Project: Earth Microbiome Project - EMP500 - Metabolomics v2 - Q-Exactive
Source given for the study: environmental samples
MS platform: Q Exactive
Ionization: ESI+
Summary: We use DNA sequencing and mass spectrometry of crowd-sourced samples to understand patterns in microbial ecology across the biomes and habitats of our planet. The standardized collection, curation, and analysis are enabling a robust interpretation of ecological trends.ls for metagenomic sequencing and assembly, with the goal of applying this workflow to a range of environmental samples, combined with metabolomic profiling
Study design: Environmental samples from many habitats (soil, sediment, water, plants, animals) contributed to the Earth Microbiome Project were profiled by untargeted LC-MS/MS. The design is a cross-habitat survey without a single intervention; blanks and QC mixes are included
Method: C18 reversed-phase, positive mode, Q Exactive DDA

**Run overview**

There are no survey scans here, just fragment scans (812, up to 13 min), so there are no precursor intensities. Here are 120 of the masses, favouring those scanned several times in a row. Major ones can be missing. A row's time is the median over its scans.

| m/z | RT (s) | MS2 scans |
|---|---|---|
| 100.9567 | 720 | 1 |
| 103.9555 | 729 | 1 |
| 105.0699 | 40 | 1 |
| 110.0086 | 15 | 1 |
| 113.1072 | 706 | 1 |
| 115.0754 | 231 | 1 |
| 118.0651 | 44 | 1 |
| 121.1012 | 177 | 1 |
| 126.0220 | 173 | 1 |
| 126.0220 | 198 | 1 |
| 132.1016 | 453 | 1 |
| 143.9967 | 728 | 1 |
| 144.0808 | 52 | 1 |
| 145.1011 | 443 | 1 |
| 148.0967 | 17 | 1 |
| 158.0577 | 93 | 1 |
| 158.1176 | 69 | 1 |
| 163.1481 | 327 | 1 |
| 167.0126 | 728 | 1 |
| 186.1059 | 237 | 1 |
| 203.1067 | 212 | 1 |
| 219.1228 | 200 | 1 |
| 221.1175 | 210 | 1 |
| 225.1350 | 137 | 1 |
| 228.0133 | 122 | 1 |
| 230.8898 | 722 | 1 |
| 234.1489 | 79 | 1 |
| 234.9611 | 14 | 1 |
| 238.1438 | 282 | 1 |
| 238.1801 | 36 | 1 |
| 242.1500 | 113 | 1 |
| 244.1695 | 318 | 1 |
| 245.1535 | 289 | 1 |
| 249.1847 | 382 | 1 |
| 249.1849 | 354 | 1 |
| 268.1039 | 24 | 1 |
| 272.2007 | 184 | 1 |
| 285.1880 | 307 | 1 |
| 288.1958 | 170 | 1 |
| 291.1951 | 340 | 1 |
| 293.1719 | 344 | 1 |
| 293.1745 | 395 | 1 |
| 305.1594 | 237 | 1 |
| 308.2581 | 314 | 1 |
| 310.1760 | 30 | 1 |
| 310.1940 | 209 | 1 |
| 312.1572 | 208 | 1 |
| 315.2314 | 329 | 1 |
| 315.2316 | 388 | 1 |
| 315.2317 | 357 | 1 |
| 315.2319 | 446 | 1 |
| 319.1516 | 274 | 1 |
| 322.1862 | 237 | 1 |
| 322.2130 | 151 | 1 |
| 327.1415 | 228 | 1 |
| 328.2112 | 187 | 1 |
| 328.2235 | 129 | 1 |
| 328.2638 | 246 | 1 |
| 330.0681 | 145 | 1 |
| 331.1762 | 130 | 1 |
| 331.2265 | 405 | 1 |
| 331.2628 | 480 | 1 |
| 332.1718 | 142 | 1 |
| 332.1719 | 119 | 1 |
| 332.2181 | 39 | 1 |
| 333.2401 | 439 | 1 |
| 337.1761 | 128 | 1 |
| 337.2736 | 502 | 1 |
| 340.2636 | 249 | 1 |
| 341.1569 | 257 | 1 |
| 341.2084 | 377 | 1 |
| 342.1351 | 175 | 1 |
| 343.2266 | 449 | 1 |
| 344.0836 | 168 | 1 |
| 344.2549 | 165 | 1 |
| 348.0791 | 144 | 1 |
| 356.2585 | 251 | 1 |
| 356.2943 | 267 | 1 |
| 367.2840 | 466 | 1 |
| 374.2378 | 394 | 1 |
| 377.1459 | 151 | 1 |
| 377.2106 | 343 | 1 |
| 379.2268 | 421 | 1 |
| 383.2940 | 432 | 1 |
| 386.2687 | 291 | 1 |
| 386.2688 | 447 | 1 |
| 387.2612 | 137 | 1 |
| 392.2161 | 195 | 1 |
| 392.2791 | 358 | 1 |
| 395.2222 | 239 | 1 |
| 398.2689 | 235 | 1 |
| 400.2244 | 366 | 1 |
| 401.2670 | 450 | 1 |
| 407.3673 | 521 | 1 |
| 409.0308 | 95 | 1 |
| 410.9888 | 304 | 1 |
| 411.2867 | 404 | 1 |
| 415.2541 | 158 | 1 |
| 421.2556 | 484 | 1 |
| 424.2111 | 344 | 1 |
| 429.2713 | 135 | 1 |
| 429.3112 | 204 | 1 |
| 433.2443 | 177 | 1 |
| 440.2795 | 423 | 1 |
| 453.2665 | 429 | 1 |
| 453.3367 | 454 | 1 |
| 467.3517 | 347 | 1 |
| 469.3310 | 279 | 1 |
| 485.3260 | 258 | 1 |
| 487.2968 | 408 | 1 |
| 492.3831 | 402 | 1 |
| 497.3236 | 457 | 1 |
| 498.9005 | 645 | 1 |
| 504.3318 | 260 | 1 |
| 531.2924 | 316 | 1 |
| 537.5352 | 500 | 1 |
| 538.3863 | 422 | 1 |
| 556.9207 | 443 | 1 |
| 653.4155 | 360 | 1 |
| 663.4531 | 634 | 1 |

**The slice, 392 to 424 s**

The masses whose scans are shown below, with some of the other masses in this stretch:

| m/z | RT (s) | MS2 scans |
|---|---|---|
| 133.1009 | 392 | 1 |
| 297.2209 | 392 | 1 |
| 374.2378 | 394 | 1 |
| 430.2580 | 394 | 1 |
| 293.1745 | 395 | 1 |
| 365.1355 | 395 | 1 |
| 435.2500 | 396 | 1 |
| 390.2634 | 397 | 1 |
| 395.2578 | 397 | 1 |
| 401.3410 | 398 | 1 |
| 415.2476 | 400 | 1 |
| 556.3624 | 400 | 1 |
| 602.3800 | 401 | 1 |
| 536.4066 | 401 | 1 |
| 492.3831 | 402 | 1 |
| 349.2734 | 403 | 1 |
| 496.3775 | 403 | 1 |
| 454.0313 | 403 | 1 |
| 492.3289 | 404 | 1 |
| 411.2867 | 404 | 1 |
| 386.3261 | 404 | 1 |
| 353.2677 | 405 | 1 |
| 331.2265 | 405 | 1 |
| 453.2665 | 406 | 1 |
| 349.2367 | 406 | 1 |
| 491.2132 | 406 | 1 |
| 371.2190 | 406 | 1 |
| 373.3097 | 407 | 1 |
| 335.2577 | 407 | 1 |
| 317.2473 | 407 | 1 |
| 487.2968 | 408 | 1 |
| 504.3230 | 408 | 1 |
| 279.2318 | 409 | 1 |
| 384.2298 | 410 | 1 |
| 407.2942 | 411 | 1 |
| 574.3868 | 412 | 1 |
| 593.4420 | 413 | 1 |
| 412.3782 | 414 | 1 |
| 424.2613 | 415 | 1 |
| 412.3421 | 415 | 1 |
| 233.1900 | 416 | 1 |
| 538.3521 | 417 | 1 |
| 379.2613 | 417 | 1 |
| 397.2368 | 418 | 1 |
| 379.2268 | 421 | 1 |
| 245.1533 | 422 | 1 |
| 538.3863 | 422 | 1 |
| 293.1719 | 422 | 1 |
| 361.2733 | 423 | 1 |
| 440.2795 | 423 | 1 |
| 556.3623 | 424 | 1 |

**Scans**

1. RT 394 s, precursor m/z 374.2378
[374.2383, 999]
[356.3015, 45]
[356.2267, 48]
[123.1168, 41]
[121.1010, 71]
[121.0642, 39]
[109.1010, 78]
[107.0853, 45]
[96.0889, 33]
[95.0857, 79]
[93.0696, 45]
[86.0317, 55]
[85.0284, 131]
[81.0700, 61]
Tentative composition C15H36NO9+. This spectrum alone may not be enough to confirm it. Confidence 0.61.
Peak assignments: 374.2383: precursor; 356.2267: C15H34NO8+ (loss of H2O); 123.1168: C9H15+; 121.1010: C9H13+; 121.0642: C8H9O+; 109.1010: C8H13+; 107.0853: C8H11+; 95.0857: C7H11+; 93.0696: C7H9+; 85.0284: C4H5O2+; 81.0700: C6H9+

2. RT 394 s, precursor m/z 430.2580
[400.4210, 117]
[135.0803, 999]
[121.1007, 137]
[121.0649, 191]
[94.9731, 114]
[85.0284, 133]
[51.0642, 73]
Tentative composition C25H36NO5+. Confidence 0.51.
Peak assignments: 135.0803: C9H11O+; 121.1007: C9H13+; 121.0649: C8H9O+; 85.0284: C4H5O2+

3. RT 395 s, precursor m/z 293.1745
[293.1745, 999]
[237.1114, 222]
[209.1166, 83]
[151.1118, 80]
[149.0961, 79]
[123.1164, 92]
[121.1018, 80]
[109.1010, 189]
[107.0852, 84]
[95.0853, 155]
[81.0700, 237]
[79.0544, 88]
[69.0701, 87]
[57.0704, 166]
The ion is C17H25O4+. Confidence 0.98.
Peak assignments: 293.1745: precursor; 237.1114: C13H17O4+ (loss of C4H8); 209.1166: C12H17O3+ (loss of C5H8O); 151.1118: C10H15O+ (loss of C7H10O3); 149.0961: C10H13O+ (loss of C7H12O3); 123.1164: C9H15+ (loss of C8H10O4); 121.1018: C9H13+ (loss of C8H12O4); 109.1010: C8H13+ (loss of C9H12O4); 107.0852: C8H11+ (loss of C9H14O4); 95.0853: C7H11+ (loss of C10H14O4); 81.0700: C6H9+; 79.0544: C6H7+; 69.0701: C5H9+; 57.0704: C4H9+

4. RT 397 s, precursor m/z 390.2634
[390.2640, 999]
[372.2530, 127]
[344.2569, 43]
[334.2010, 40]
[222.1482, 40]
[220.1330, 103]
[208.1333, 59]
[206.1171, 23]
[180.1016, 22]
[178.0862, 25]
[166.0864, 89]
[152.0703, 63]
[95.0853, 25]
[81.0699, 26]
Ion C23H36NO4+, likely [M+H]+ of C23H35NO4; structure open. Confidence 0.88.
Peak assignments: 390.2640: precursor; 372.2530: C23H34NO3+ (loss of H2O); 344.2569: C22H34NO2+ (loss of CH2O2); 334.2010: C19H28NO4+ (loss of C4H8); 222.1482: C13H20NO2+ (loss of C10H16O2); 220.1330: C13H18NO2+ (loss of C10H18O2); 208.1333: C12H18NO2+ (loss of C11H18O2); 206.1171: C12H16NO2+ (loss of C11H20O2); 180.1016: C10H14NO2+; 178.0862: C10H12NO2+; 166.0864: C9H12NO2+; 152.0703: C8H10NO2+; 95.0853: C7H11+; 81.0699: C6H9+

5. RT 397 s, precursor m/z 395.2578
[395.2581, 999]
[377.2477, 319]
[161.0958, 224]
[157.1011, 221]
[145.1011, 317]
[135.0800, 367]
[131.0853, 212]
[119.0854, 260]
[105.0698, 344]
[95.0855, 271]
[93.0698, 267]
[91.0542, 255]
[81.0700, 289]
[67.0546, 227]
The ion is C26H35O3+. Confidence 0.96.
Ranked candidates: CC(=O)C1=CCC2C3(C)CCC4C(C)(C)CCCC4(C=O)C3CC(=O)C2(C)C1C=O as [M+H-H2O]+ (0.06); CC1(C)C(=O)C=CC2(C)C1CC(O)C1(C)C3=CCC(c4ccoc4)C3(C)CCC21 as [M+H]+ (0.04); not listed (0.90)
Peak assignments: 395.2581: precursor; 377.2477: C26H33O2+ (loss of H2O); 161.0958: C11H13O+; 157.1011: C12H13+; 145.1011: C11H13+; 135.0800: C9H11O+; 131.0853: C10H11+; 119.0854: C9H11+; 105.0698: C8H9+; 95.0855: C7H11+; 93.0698: C7H9+; 91.0542: C7H7+; 81.0700: C6H9+; 67.0546: C5H7+

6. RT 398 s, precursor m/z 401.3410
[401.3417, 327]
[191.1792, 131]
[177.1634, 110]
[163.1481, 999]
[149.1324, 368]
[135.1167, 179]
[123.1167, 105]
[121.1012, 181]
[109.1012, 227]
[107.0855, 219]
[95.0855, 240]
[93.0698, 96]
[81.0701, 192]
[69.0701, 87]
The ion is C27H45O2+. Confidence 0.99.
Peak assignments: 401.3417: precursor; 191.1792: C14H23+; 177.1634: C13H21+; 163.1481: C12H19+; 149.1324: C11H17+; 135.1167: C10H15+; 123.1167: C9H15+; 121.1012: C9H13+; 109.1012: C8H13+; 107.0855: C8H11+; 95.0855: C7H11+; 93.0698: C7H9+; 81.0701: C6H9+; 69.0701: C5H9+

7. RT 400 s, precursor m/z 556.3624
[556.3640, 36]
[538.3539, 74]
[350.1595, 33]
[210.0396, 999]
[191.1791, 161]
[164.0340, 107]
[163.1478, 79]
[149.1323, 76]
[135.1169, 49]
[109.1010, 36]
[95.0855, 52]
Level 4: C33H50NO6+.
Peak assignments: 556.3640: precursor; 538.3539: C33H48NO5+ (loss of H2O); 210.0396: C9H8NO5+; 191.1791: C14H23+; 164.0340: C8H6NO3+; 163.1478: C12H19+; 149.1323: C11H17+; 135.1169: C10H15+; 95.0855: C7H11+

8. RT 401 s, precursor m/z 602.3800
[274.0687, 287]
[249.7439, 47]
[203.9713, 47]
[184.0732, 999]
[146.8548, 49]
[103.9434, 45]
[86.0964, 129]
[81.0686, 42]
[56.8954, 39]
Tentative composition C31H57NO8P+.
Peak assignments: 274.0687: C7H17NO8P+; 184.0732: C5H15NO4P+; 86.0964: C5H12N+

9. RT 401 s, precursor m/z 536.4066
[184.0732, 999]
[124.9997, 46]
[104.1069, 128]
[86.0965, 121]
The ion is C28H59NO6P+. Confidence 0.97. Likely class: Glycerophospholipids.
Peak assignments: 184.0732: C5H15NO4P+; 124.9997: C2H6O4P+; 104.1069: C5H14NO+; 86.0965: C5H12N+

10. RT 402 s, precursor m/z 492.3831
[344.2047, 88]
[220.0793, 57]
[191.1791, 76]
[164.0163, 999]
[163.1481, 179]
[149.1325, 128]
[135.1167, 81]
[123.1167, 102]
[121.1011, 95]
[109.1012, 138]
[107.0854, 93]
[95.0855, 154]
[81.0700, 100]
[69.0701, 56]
Small ions: 163.1481 C12H19+, 149.1325 C11H17+, 135.1167 C10H15+, 123.1167 C9H15+, 121.1011 C9H13+, 109.1012 C8H13+, 107.0854 C8H11+, 95.0855 C7H11+, 81.0700 C6H9+, 69.0701 C5H9+.

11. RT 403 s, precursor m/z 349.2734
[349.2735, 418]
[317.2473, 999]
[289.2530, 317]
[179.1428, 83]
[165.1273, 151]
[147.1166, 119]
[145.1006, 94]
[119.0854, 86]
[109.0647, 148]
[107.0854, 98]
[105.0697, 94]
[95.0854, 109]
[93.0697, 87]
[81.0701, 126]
The ion is C22H37O3+. Confidence 0.99.
Peak assignments: 349.2735: precursor; 317.2473: C21H33O2+ (loss of CH4O); 289.2530: C20H33O+ (loss of C2H4O2); 179.1428: C12H19O+ (loss of C10H18O2); 165.1273: C11H17O+ (loss of C11H20O2); 147.1166: C11H15+; 145.1006: C11H13+; 119.0854: C9H11+; 109.0647: C7H9O+; 107.0854: C8H11+; 105.0697: C8H9+; 95.0854: C7H11+; 93.0697: C7H9+; 81.0701: C6H9+

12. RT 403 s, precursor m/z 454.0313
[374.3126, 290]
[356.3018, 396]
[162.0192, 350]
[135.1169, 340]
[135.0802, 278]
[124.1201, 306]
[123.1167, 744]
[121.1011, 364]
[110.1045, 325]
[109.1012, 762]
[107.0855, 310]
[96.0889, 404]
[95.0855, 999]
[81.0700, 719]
Small ions: 135.1169 C10H15+, 135.0802 C9H11O+, 123.1167 C9H15+, 121.1011 C9H13+, 109.1012 C8H13+, 107.0855 C8H11+, 95.0855 C7H11+, 81.0700 C6H9+.

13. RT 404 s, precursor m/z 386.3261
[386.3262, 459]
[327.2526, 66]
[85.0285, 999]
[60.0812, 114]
Fragments are those of a acylcarnitine. Mass fits CAR 15:0, C22H43NO4, as [M+H]+. Branching and the place of the chain on the backbone are not determined.
Peak assignments: 386.3262: precursor; 327.2526: C19H35O4+ (loss of C3H9N); 85.0285: C4H5O2+; 60.0812: C3H10N+

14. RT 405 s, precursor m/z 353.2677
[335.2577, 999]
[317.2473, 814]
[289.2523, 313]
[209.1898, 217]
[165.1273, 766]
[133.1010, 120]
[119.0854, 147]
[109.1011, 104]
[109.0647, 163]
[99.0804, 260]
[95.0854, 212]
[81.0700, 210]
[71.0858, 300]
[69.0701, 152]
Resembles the [M+H]+ spectrum of FA 18:2;O (m/z 297.2424); the precursor differs by +C3H4O. So [M+H]+ of C21H36O4. Treat the relationship as a lead only.
Peak assignments: 335.2577: C21H35O3+ (loss of H2O); 317.2473: C21H33O2+ (loss of 2 H2O); 289.2523: C20H33O+ (loss of CH2O2 + H2O); 165.1273: C11H17O+ (loss of C10H20O3); 133.1010: C10H13+; 119.0854: C9H11+; 109.1011: C8H13+; 99.0804: C6H11O+; 95.0854: C7H11+; 81.0700: C6H9+; 71.0858: C5H11+; 69.0701: C5H9+

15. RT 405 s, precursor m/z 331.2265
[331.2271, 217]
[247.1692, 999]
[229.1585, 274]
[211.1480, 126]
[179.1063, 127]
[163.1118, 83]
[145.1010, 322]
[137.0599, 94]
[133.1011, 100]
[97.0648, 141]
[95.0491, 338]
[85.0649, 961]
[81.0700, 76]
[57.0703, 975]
Tentative composition C21H31O3+. May be an in-source fragment. Confidence 0.71.
Peak assignments: 331.2271: precursor; 247.1692: C16H23O2+ (loss of C5H8O); 229.1585: C16H21O+ (loss of C5H10O2); 211.1480: C16H19+ (loss of C5H12O3); 179.1063: C11H15O2+ (loss of C10H16O); 163.1118: C11H15O+ (loss of C10H16O2); 145.1010: C11H13+ (loss of C10H18O3); 137.0599: C8H9O2+ (loss of C13H22O); 133.1011: C10H13+ (loss of C11H18O3); 97.0648: C6H9O+; 95.0491: C6H7O+; 85.0649: C5H9O+; 81.0700: C6H9+; 57.0703: C4H9+

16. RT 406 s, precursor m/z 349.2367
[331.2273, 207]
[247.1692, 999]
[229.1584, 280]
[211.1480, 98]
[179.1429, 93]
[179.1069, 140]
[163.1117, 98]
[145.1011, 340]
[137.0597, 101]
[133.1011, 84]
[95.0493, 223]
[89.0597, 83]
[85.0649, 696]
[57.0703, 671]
The ion is C21H33O4+. Confidence 1.00.
Peak assignments: 331.2273: C21H31O3+ (loss of H2O); 247.1692: C16H23O2+ (loss of C5H10O2); 229.1584: C16H21O+ (loss of C5H12O3); 179.1429: C12H19O+ (loss of C9H14O3); 179.1069: C11H15O2+ (loss of C10H18O2); 163.1117: C11H15O+ (loss of C10H18O3); 145.1011: C11H13+; 137.0597: C8H9O2+; 133.1011: C10H13+; 95.0493: C6H7O+; 85.0649: C5H9O+; 57.0703: C4H9+

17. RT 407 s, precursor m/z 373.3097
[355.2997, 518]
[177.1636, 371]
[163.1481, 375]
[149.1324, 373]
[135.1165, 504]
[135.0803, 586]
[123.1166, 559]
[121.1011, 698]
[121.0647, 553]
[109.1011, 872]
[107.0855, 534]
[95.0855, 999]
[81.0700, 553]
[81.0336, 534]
The ion is C25H41O2+. Confidence 0.99. Likely class: Prenol lipids.
Peak assignments: 355.2997: C25H39O+ (loss of H2O); 177.1636: C13H21+ (loss of C12H20O2); 163.1481: C12H19+; 149.1324: C11H17+; 135.1165: C10H15+; 135.0803: C9H11O+; 123.1166: C9H15+; 121.1011: C9H13+; 121.0647: C8H9O+; 109.1011: C8H13+; 107.0855: C8H11+; 95.0855: C7H11+; 81.0700: C6H9+; 81.0336: C5H5O+

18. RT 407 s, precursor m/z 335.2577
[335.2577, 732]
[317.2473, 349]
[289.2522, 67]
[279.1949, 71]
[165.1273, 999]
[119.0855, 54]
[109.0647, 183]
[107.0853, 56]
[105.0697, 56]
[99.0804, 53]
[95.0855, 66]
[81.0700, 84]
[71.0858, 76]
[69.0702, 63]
Appears at about the same time as scan 14, and together they fit one molecule, C21H36O4, as [M+H]+ there and [M+H-H2O]+ here. The ion is then C21H35O3+.
Peak assignments: 335.2577: precursor; 317.2473: C21H33O2+ (loss of H2O); 289.2522: C20H33O+ (loss of CH2O2); 279.1949: C17H27O3+ (loss of C4H8); 165.1273: C11H17O+ (loss of C10H18O2); 119.0855: C9H11+; 109.0647: C7H9O+; 107.0853: C8H11+; 105.0697: C8H9+; 99.0804: C6H11O+; 95.0855: C7H11+; 81.0700: C6H9+; 71.0858: C5H11+; 69.0702: C5H9+

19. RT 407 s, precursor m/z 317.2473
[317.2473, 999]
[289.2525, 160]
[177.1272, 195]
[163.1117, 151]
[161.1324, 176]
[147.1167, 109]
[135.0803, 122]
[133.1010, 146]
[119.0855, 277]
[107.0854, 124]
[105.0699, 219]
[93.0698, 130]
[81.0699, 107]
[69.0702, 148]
Elutes with scan 14, and together they fit one molecule, C21H36O4, as [M+H]+ there and [M+H-2H2O]+ here. That would make the ion C21H33O2+.
Peak assignments: 317.2473: precursor; 289.2525: C20H33O+ (loss of CO); 177.1272: C12H17O+ (loss of C9H16O); 163.1117: C11H15O+ (loss of C10H18O); 161.1324: C12H17+ (loss of C9H16O2); 147.1167: C11H15+ (loss of C10H18O2); 135.0803: C9H11O+ (loss of C12H22O); 133.1010: C10H13+ (loss of C11H20O2); 119.0855: C9H11+ (loss of C12H22O2); 107.0854: C8H11+; 105.0699: C8H9+; 93.0698: C7H9+; 81.0699: C6H9+; 69.0702: C5H9+

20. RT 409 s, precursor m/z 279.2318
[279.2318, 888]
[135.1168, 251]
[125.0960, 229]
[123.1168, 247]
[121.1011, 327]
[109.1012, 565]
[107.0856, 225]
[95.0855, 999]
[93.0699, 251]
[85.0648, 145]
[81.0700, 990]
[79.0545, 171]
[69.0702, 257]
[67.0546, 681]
The ion is C18H31O2+. Confidence 1.00. Likely class: Fatty Acyls.
Peak assignments: 279.2318: precursor; 135.1168: C10H15+ (loss of C8H16O2); 125.0960: C8H13O+ (loss of C10H18O); 123.1168: C9H15+ (loss of C9H16O2); 121.1011: C9H13+ (loss of C9H18O2); 109.1012: C8H13+ (loss of C10H18O2); 107.0856: C8H11+ (loss of C10H20O2); 95.0855: C7H11+ (loss of C11H20O2); 93.0699: C7H9+ (loss of C11H22O2); 85.0648: C5H9O+ (loss of C13H22O); 81.0700: C6H9+ (loss of C12H22O2); 79.0545: C6H7+; 69.0702: C5H9+; 67.0546: C5H7+

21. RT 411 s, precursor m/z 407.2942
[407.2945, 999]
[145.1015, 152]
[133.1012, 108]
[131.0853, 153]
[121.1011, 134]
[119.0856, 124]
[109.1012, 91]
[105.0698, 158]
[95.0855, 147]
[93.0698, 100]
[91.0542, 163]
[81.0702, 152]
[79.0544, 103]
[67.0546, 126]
The ion is C28H39O2+. Confidence 0.97.
Peak assignments: 407.2945: precursor; 145.1015: C11H13+; 133.1012: C10H13+; 131.0853: C10H11+; 121.1011: C9H13+; 119.0856: C9H11+; 109.1012: C8H13+; 105.0698: C8H9+; 95.0855: C7H11+; 93.0698: C7H9+; 91.0542: C7H7+; 81.0702: C6H9+; 79.0544: C6H7+; 67.0546: C5H7+

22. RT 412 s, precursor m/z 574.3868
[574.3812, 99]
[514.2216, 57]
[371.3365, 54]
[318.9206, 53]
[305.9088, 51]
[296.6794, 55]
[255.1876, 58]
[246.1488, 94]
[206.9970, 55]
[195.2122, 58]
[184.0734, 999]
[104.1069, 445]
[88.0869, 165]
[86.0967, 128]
LPC 22:3, C30H56NO7P, [M+H]+; lysophosphatidylcholine by its class-specific fragments.
Peak assignments: 574.3812: precursor; 246.1488: C15H20NO2+; 184.0734: C5H15NO4P+; 104.1069: C5H14NO+; 86.0967: C5H12N+

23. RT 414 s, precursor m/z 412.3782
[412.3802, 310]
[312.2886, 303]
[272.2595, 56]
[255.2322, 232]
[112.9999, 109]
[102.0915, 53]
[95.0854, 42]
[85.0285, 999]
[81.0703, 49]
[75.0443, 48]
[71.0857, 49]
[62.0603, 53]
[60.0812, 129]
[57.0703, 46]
The ion is C25H50NO3+. Confidence 0.99. Likely class: Fatty Acyls.
Ranked candidates: CCCCCCCCC=CCCCCCCCCOC(=O)CC(O)C[N+](C)(C)C as [M]+ (0.06); CCCCCCC=CCCCCCCCCCCOC(CC(=O)[O-])C[N+](C)(C)C as [M+H]+ (0.04); not listed (0.90)
Peak assignments: 412.3802: precursor; 312.2886: C19H38NO2+ (loss of C6H12O); 272.2595: C16H34NO2+ (loss of C9H16O); 255.2322: C16H31O2+ (loss of C9H19NO); 102.0915: C5H12NO+; 95.0854: C7H11+; 85.0285: C4H5O2+; 81.0703: C6H9+; 75.0443: C3H7O2+; 71.0857: C5H11+; 62.0603: C2H8NO+; 60.0812: C3H10N+; 57.0703: C4H9+

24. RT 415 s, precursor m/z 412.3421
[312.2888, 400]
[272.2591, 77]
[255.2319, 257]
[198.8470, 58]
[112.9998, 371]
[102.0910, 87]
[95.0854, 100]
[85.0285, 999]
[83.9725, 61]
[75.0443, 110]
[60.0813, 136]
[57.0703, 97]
The ion is C24H46NO4+. Confidence 0.99. Likely class: Fatty Acyls.
Peak assignments: 312.2888: C19H38NO2+ (loss of C5H8O2); 272.2591: C16H34NO2+ (loss of C8H12O2); 255.2319: C16H31O2+ (loss of C8H15NO2); 102.0910: C5H12NO+; 95.0854: C7H11+; 85.0285: C4H5O2+; 75.0443: C3H7O2+; 60.0813: C3H10N+; 57.0703: C4H9+

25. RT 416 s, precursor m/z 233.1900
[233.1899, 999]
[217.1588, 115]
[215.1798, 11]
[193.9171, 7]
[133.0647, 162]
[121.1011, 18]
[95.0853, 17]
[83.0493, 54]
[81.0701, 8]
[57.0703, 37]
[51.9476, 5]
The ion is C16H25O+. Confidence 0.98.
Peak assignments: 233.1899: precursor; 217.1588: C15H21O+ (loss of CH4); 215.1798: C16H23+ (loss of H2O); 133.0647: C9H9O+ (loss of C7H16); 121.1011: C9H13+ (loss of C7H12O); 95.0853: C7H11+ (loss of C9H14O); 83.0493: C5H7O+ (loss of C11H18); 81.0701: C6H9+ (loss of C10H16O); 57.0703: C4H9+ (loss of C12H16O)

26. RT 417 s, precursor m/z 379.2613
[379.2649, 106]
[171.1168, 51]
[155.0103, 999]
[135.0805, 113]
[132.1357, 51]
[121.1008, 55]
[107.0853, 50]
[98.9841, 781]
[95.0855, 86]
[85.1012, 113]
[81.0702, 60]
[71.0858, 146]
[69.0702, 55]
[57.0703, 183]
Ion C19H40O5P+, likely [M+H]+ of C19H39O5P; structure open. Confidence 0.96.
Peak assignments: 379.2649: precursor; 171.1168: C13H15+; 155.0103: C3H8O5P+; 135.0805: C9H11O+; 121.1008: C9H13+; 107.0853: C8H11+; 98.9841: H4O4P+; 95.0855: C7H11+; 85.1012: C6H13+; 81.0702: C6H9+; 71.0858: C5H11+; 69.0702: C5H9+; 57.0703: C4H9+

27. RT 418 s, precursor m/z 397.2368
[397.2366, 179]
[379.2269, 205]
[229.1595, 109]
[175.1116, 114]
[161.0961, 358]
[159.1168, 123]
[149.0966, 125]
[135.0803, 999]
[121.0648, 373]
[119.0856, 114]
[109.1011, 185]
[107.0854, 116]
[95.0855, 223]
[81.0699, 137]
The ion is C25H33O4+. Confidence 1.00.
Peak assignments: 397.2366: precursor; 379.2269: C25H31O3+ (loss of H2O); 229.1595: C16H21O+ (loss of C9H12O3); 175.1116: C12H15O+; 161.0961: C11H13O+; 159.1168: C12H15+; 149.0966: C10H13O+; 135.0803: C9H11O+; 121.0648: C8H9O+; 119.0856: C9H11+; 109.1011: C8H13+; 107.0854: C8H11+; 95.0855: C7H11+; 81.0699: C6H9+

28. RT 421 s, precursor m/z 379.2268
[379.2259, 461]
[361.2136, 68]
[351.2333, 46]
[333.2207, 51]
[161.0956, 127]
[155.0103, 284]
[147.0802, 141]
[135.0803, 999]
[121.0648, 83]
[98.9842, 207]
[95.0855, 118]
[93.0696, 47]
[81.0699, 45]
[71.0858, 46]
The ion is C25H31O3+. Confidence 1.00.
Peak assignments: 379.2259: precursor; 333.2207: C24H29O+ (loss of CH2O2); 161.0956: C11H13O+; 147.0802: C10H11O+; 135.0803: C9H11O+; 121.0648: C8H9O+; 95.0855: C7H11+; 93.0696: C7H9+; 81.0699: C6H9+; 71.0858: C5H11+

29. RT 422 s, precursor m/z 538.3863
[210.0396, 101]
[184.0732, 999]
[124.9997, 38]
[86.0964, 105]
Ion C27H57NO7P+, likely [M+H]+ of C27H56NO7P; structure open. Confidence 0.90. Likely class: Glycerophospholipids.
Peak assignments: 184.0732: C5H15NO4P+; 86.0964: C5H12N+

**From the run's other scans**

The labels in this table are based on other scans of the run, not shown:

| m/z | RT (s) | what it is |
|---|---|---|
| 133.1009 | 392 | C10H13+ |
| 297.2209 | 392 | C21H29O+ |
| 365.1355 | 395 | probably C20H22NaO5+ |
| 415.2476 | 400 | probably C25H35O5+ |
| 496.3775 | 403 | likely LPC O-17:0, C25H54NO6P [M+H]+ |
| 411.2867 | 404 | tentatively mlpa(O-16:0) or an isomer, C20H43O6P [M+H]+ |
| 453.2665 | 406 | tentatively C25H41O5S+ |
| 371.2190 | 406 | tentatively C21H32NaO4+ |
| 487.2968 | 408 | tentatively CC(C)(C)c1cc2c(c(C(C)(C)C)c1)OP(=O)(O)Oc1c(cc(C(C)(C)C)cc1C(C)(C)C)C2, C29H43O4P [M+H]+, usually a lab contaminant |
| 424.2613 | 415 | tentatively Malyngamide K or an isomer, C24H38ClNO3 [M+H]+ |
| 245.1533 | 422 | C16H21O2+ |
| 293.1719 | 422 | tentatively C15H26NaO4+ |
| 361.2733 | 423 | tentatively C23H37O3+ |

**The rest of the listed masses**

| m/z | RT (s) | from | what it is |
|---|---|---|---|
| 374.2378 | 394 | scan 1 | tentatively C15H36NO9+ |
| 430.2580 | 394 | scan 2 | tentatively C25H36NO5+ |
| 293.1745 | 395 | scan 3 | C17H25O4+ |
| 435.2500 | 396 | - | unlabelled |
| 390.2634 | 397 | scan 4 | probably C23H35NO4 [M+H]+ |
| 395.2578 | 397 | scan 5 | C26H35O3+ |
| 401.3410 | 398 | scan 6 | C27H45O2+ |
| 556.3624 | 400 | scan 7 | C33H50NO6+ |
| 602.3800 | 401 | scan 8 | tentatively C31H57NO8P+ |
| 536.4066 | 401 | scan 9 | C28H59NO6P+ |
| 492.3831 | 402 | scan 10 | unlabelled |
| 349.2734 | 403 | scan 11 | C22H37O3+ |
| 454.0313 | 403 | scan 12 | unlabelled |
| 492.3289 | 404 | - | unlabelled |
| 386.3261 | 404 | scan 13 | CAR 15:0, C22H43NO4 [M+H]+ |
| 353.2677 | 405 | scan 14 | probably C21H36O4 [M+H]+ |
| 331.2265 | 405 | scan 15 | tentatively C21H31O3+ |
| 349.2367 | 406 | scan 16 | C21H33O4+ |
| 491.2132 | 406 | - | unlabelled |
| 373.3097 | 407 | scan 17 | C25H41O2+ |
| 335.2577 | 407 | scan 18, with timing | probably [M+H-H2O]+ of the molecule that gives 353.2677 (C21H36O4) |
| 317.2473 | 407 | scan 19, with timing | probably [M+H-2H2O]+ of the molecule that gives 353.2677 (C21H36O4) |
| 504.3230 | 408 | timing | probably [M+NH4]+ of the molecule that gives 487.2968 (C29H43O4P), usually a lab contaminant |
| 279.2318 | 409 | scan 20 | C18H31O2+ |
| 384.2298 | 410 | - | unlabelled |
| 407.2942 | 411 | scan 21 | C28H39O2+ |
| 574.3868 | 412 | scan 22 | LPC 22:3, C30H56NO7P [M+H]+ |
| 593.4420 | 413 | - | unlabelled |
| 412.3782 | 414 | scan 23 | C25H50NO3+ |
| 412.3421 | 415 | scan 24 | C24H46NO4+ |
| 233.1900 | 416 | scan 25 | C16H25O+ |
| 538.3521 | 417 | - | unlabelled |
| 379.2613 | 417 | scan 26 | probably C19H39O5P [M+H]+ |
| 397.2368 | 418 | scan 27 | C25H33O4+ |
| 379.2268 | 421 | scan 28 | C25H31O3+ |
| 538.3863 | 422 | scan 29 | probably C27H56NO7P [M+H]+ |
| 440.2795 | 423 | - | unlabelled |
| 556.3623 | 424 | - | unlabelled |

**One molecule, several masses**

- At 405 s, 3 masses probably come from one molecule, C21H36O4: 353.2677 [M+H]+, 335.2577 [M+H-H2O]+ and 317.2473 [M+H-2H2O]+.
- At 408 s, 2 masses probably come from one molecule, tentatively CC(C)(C)c1cc2c(c(C(C)(C)C)c1)OP(=O)(O)Oc1c(cc(C(C)(C)C)cc1C(C)(C)C)C2 (C29H43O4P), usually a lab contaminant: 487.2968 [M+H]+ and 504.3230 [M+NH4]+.